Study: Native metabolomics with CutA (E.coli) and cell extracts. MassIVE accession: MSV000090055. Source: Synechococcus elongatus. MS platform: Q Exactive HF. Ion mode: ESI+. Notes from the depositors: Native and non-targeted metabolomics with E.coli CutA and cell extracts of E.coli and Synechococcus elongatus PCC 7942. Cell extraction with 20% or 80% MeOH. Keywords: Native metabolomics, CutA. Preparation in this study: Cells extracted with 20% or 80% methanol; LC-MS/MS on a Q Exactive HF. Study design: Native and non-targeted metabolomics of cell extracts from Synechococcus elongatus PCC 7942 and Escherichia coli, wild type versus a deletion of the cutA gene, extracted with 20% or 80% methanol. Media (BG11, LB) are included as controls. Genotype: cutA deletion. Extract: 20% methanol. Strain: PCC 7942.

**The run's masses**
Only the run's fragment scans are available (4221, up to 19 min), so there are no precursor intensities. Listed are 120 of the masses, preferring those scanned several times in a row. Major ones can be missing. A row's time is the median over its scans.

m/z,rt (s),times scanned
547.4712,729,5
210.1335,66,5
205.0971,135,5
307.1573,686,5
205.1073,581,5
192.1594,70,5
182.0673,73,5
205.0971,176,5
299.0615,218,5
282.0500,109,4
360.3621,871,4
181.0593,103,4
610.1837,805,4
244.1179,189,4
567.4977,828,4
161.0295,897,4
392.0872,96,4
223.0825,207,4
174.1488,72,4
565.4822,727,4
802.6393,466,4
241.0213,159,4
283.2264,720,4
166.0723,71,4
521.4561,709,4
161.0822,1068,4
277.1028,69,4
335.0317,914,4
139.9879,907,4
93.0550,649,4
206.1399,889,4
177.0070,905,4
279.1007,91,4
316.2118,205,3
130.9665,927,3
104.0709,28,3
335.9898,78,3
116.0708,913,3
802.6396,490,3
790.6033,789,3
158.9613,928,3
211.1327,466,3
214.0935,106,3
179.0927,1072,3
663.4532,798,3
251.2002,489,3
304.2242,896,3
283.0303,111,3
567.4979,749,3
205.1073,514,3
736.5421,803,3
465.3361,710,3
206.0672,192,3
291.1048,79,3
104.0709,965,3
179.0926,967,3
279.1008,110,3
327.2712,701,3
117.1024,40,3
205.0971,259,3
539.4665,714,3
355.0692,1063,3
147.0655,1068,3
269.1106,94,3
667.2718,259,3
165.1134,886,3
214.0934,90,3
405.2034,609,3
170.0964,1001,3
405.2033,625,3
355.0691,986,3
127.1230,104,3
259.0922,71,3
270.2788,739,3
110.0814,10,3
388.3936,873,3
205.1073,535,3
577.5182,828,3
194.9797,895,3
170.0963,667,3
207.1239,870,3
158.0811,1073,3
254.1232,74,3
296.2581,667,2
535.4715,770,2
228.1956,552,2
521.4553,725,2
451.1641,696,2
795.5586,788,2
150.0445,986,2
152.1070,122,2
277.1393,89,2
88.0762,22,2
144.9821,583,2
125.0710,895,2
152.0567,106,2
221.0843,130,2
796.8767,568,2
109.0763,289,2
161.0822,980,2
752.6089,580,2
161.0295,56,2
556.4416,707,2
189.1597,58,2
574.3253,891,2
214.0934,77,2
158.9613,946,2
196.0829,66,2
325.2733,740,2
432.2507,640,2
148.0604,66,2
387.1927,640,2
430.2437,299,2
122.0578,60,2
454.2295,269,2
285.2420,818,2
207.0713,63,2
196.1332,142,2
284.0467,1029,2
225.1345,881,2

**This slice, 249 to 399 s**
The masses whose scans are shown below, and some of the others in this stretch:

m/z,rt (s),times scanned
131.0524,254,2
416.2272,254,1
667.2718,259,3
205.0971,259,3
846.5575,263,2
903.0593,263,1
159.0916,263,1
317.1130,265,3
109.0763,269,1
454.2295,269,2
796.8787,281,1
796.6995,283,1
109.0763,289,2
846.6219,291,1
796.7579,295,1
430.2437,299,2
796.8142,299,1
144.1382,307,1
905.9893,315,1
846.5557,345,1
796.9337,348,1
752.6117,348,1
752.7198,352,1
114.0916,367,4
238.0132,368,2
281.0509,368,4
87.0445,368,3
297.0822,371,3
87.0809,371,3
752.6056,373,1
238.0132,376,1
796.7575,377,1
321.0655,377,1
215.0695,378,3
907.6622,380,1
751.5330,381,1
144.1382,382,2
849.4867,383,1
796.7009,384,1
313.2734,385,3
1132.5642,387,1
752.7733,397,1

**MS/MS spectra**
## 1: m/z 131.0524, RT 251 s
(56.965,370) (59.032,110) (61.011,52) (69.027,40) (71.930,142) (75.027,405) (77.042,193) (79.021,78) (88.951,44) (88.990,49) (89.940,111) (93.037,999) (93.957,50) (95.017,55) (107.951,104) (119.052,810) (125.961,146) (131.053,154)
Ion formula probably C6H11OS+.
Peaks: 61.011 C2H5S+ (loss of C4H6O); 75.027 C3H7S+ (loss of C3H4O); 77.042 C3H9S+ (loss of C3H2O); 79.021 C2H7OS+ (loss of C4H4); 93.037 C3H9OS+ (loss of C3H2); 131.053 C6H11OS+ precursor

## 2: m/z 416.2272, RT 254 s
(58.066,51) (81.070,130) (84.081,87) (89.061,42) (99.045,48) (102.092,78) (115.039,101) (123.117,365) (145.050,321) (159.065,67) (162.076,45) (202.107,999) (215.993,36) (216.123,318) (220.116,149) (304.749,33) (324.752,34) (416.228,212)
Ion C20H34NO8+, likely [M+H]+ of C20H33NO8; structure open.
Peaks: 58.066 C3H8N+; 81.070 C6H9+; 84.081 C5H10N+; 89.061 C4H9O2+; 99.045 C5H7O2+; 102.092 C5H12NO+; 115.039 C5H7O3+; 123.117 C9H15+; 145.050 C6H9O4+; 159.065 C7H11O4+; 162.076 C6H12NO4+; 202.107 C9H16NO4+; 216.123 C10H18NO4+; 416.228 C20H34NO8+ precursor

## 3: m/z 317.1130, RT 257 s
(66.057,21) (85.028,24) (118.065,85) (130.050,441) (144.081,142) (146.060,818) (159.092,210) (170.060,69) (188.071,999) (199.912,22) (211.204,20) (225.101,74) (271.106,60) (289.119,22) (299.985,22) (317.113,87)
Ion formula C16H17N2O5+; adduct and structure open. Class: Carboxylic acids and derivatives.
Peaks: 118.065 C8H8N+ (loss of C8H9NO5); 130.050 C5H8NO3+ (loss of C11H9NO2); 144.081 C10H10N+ (loss of C6H7NO5); 146.060 C9H8NO+ (loss of C7H9NO4); 159.092 C10H11N2+ (loss of C6H6O5); 170.060 C11H8NO+ (loss of C5H9NO4); 188.071 C11H10NO2+ (loss of C5H7NO3); 317.113 C16H17N2O5+ precursor

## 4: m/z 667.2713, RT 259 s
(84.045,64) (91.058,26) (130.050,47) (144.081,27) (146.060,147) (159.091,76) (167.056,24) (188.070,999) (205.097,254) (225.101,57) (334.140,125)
Ion formula C32H39N6O10+; adduct and structure open. Class: Carboxylic acids and derivatives.
Peaks: 84.045 C4H6NO+; 130.050 C5H8NO3+; 146.060 C9H8NO+; 188.070 C11H10NO2+; 205.097 C11H13N2O2+; 334.140 C16H20N3O5+

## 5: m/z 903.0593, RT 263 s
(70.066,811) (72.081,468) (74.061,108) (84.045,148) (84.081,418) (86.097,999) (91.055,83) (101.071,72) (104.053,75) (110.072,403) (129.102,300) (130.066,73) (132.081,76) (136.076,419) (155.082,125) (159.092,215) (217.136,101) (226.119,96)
Low-mass fragments fit 159.092 C10H11N2+, 155.082 C7H11N2O2+, 136.076 C8H10NO+, 132.081 C9H10N+, 130.066 C9H8N+, 129.102 C6H13N2O+, 110.072 C5H8N3+, 101.071 C4H9N2O+, 91.055 C7H7+, 86.097 C5H12N+, 84.081 C5H10N+, 84.045 C4H6NO+, 74.061 C3H8NO+, 72.081 C4H10N+, 70.066 C4H8N+. Often a marker: 159.092 (tryptophan immonium), 136.076 (tyrosine immonium), 110.072 (histidine immonium); isomers are possible.

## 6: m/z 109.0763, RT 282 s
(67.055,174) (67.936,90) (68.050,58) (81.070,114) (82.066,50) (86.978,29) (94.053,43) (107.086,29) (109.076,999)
Ion formula C6H9N2+; adduct and structure open. Class: Diazines.
Peaks: 67.055 C5H7+ (loss of CH2N2); 68.050 C4H6N+ (loss of C2H3N); 82.066 C5H8N+ (loss of HCN); 94.053 C5H6N2+•; 109.076 C6H9N2+ precursor

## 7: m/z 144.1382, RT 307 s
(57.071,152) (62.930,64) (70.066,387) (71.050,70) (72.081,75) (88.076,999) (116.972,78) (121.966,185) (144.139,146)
Ion C8H18NO+, likely [M+H]+ of C8H17NO; structure open.
Peaks: 57.071 C4H9+ (loss of C4H9NO); 70.066 C4H8N+ (loss of C4H10O); 71.050 C4H7O+ (loss of C4H11N); 72.081 C4H10N+ (loss of C4H8O); 88.076 C4H10NO+ (loss of C4H8); 144.139 C8H18NO+ precursor

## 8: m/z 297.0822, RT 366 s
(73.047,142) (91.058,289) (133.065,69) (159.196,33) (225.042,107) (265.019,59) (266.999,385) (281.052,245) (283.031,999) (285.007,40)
Probably not a sample metabolite as such: iron adduct ion, FeC10H25O4S+.

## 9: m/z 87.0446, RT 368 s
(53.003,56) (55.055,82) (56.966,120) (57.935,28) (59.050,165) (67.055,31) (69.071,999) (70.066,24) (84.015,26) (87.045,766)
Neutral losses: CO to 59.050.

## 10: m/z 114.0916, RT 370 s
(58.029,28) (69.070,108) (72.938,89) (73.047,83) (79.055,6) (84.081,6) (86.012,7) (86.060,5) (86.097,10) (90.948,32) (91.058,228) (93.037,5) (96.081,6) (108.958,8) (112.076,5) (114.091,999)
Ion C6H12NO+, likely [M+H]+ of C6H11NO; structure open.

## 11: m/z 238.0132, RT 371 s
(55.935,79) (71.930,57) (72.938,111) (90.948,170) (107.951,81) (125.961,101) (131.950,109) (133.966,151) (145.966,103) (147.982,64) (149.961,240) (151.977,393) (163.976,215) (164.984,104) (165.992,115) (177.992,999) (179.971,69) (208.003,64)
Reads as inorganic or metal-containing ion.

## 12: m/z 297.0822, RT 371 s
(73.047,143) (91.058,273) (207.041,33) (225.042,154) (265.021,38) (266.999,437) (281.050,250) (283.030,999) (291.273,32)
Probably not a sample metabolite as such: iron adduct ion, FeC10H25O4S+.

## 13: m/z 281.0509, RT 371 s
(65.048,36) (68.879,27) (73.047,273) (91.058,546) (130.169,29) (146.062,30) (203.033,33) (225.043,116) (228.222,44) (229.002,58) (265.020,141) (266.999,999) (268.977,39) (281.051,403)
Reads as siloxane background ion.

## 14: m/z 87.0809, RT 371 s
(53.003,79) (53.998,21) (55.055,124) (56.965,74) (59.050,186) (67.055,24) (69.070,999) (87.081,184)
Ion C5H11O+, likely [M+H]+ of C5H10O; structure open.
Structure candidates for C5H10O [M+H]+, most likely first: Pentanal, CCCCC=O (0.28); Cyclopentanol, OC1CCCC1 (0.06); 1-Penten-3-ol, C=CC(O)CC (0.05); Tetrahydropyran, C1CCOCC1 (0.05); something else (0.56)
Peaks: 55.055 C4H7+ (loss of CH4O); 59.050 C3H7O+ (loss of C2H4); 69.070 C5H9+ (loss of H2O); 87.081 C5H11O+ precursor

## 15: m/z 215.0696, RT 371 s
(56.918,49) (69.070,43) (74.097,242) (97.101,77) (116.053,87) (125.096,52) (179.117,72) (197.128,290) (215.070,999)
Low-mass fragments fit 74.097 C4H12N+, 69.070 C5H9+.

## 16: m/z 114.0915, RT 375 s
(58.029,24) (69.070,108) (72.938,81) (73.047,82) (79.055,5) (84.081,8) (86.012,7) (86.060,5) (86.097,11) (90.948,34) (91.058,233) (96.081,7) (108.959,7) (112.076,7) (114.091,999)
Ion C6H12NO+, likely [M+H]+ of C6H11NO; structure open.

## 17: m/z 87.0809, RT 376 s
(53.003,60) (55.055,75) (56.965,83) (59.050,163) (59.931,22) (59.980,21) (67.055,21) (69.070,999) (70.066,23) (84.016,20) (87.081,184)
Ion C5H11O+, likely [M+H]+ of C5H10O; structure open.
Structure candidates for C5H10O [M+H]+, most likely first: Pentanal, CCCCC=O (0.28); Cyclopentanol, OC1CCCC1 (0.06); 1-Penten-3-ol, C=CC(O)CC (0.05); Tetrahydropyran, C1CCOCC1 (0.05); something else (0.56)
Peaks: 55.055 C4H7+ (loss of CH4O); 59.050 C3H7O+ (loss of C2H4); 69.070 C5H9+ (loss of H2O); 87.081 C5H11O+ precursor

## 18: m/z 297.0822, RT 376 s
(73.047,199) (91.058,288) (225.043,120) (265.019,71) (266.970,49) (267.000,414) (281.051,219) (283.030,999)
Probably not a sample metabolite as such: iron adduct ion, FeC10H25O4S+.

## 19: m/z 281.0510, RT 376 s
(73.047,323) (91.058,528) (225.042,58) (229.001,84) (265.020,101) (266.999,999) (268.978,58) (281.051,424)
Reads as siloxane background ion.

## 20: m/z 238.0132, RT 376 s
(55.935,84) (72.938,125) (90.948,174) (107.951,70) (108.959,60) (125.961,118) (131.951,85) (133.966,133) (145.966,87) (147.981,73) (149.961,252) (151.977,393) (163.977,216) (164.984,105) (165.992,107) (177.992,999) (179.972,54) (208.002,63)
Reads as inorganic or metal-containing ion.

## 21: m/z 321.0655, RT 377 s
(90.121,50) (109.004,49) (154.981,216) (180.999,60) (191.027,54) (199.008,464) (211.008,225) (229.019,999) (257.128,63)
Ranked ion formulas (unconfirmed): C13H13N4O4S+, score 0.08.

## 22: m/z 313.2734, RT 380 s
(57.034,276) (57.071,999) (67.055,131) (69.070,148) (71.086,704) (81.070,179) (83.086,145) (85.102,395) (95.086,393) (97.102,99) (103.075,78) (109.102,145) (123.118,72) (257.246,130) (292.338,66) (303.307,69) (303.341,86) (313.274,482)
Likely the lipid MG 16:0 (C19H38O4, [M+H-H2O]+).
Peaks: 57.034 C3H5O+; 57.071 C4H9+; 67.055 C5H7+; 69.070 C5H9+; 71.086 C5H11+; 81.070 C6H9+; 83.086 C6H11+; 85.102 C6H13+; 95.086 C7H11+; 97.102 C7H13+; 103.075 C5H11O2+; 109.102 C8H13+; 123.118 C9H15+ (loss of C10H22O3); 313.274 C19H37O3+ precursor

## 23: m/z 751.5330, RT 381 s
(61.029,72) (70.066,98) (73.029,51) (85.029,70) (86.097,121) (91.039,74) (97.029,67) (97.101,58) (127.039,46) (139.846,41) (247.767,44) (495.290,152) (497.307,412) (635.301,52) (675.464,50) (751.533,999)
Low-mass fragments fit 127.039 C6H7O3+, 97.101 C7H13+, 97.029 C5H5O2+, 91.039 C3H7O3+, 86.097 C5H12N+, 85.029 C4H5O2+. Often a marker: 86.097 (leucine or isoleucine immonium); isomers are possible.

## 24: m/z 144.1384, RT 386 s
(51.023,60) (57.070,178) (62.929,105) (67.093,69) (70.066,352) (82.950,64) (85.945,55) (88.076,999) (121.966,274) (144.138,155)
Ion C8H18NO+, likely [M+H]+ of C8H17NO; structure open.
Peaks: 51.023 C4H3+; 57.070 C4H9+ (loss of C4H9NO); 70.066 C4H8N+ (loss of C4H10O); 88.076 C4H10NO+ (loss of C4H8); 144.138 C8H18NO+ precursor

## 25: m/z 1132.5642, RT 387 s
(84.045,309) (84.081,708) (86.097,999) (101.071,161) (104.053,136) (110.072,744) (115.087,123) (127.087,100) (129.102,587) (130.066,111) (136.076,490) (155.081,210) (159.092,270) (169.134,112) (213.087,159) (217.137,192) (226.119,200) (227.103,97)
Low-mass fragments fit 169.134 C9H17N2O+, 159.092 C10H11N2+, 136.076 C8H10NO+, 130.066 C9H8N+, 129.102 C6H13N2O+, 127.087 C6H11N2O+, 115.087 C5H11N2O+, 110.072 C5H8N3+, 101.071 C4H9N2O+, 86.097 C5H12N+, 84.081 C5H10N+, 84.045 C4H6NO+. Often a marker: 159.092 (tryptophan immonium), 136.076 (tyrosine immonium), 110.072 (histidine immonium); isomers are possible.

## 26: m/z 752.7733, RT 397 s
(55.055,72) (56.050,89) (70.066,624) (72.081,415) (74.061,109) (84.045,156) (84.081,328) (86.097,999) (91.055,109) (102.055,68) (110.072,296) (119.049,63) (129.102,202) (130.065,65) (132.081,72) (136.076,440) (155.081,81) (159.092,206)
Low-mass fragments fit 159.092 C10H11N2+, 155.081 C7H11N2O2+, 136.076 C8H10NO+, 132.081 C9H10N+, 130.065 C9H8N+, 129.102 C6H13N2O+, 110.072 C5H8N3+, 102.055 C4H8NO2+, 91.055 C7H7+, 86.097 C5H12N+, 84.081 C5H10N+, 84.045 C4H6NO+, 74.061 C3H8NO+, 72.081 C4H10N+, 70.066 C4H8N+. Often a marker: 159.092 (tryptophan immonium), 136.076 (tyrosine immonium), 110.072 (histidine immonium); isomers are possible.

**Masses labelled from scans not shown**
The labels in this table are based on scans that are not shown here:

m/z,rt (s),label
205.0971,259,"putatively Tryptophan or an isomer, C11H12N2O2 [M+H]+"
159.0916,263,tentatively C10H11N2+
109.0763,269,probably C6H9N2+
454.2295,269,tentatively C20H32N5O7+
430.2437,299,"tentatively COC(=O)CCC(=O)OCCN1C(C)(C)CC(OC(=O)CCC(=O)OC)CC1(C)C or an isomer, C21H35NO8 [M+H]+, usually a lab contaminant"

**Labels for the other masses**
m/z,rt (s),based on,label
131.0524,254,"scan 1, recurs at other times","tentatively C6H11OS+ (perhaps background, or a peak's tail)"
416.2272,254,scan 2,probably C20H33NO8 [M+H]+
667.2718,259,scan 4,C32H39N6O10+
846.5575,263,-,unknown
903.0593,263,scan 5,unknown
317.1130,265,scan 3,C16H17N2O5+
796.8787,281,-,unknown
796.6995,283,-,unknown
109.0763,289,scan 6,C6H9N2+
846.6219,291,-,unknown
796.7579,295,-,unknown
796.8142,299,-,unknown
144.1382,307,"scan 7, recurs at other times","probably C8H17NO [M+H]+ (perhaps background, or a peak's tail)"
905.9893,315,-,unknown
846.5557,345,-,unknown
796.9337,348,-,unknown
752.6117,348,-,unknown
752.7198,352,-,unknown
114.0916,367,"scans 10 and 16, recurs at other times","probably C6H11NO [M+H]+ (perhaps background, or a peak's tail)"
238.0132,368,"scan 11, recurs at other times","probably an inorganic or metal-containing ion (perhaps background, or a peak's tail)"
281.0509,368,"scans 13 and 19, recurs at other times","probably a siloxane background ion (perhaps background, or a peak's tail)"
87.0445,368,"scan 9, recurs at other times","unknown (perhaps background, or a peak's tail)"
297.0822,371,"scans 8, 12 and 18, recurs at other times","probably an iron adduct ion (perhaps background, or a peak's tail)"
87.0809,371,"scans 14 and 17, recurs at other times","probably C5H10O [M+H]+ (perhaps background, or a peak's tail)"
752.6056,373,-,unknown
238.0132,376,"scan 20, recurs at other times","probably an inorganic or metal-containing ion (perhaps background, or a peak's tail)"
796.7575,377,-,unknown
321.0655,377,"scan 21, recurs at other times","unknown (perhaps background, or a peak's tail)"
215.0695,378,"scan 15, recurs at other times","unknown (perhaps background, or a peak's tail)"
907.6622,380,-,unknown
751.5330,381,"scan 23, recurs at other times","unknown (perhaps background, or a peak's tail)"
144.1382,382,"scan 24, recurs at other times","probably C8H17NO [M+H]+ (perhaps background, or a peak's tail)"
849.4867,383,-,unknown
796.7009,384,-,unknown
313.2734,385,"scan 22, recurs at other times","likely MG 16:0, C19H38O4 [M+H-H2O]+ (perhaps background, or a peak's tail)"
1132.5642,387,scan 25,unknown
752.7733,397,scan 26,unknown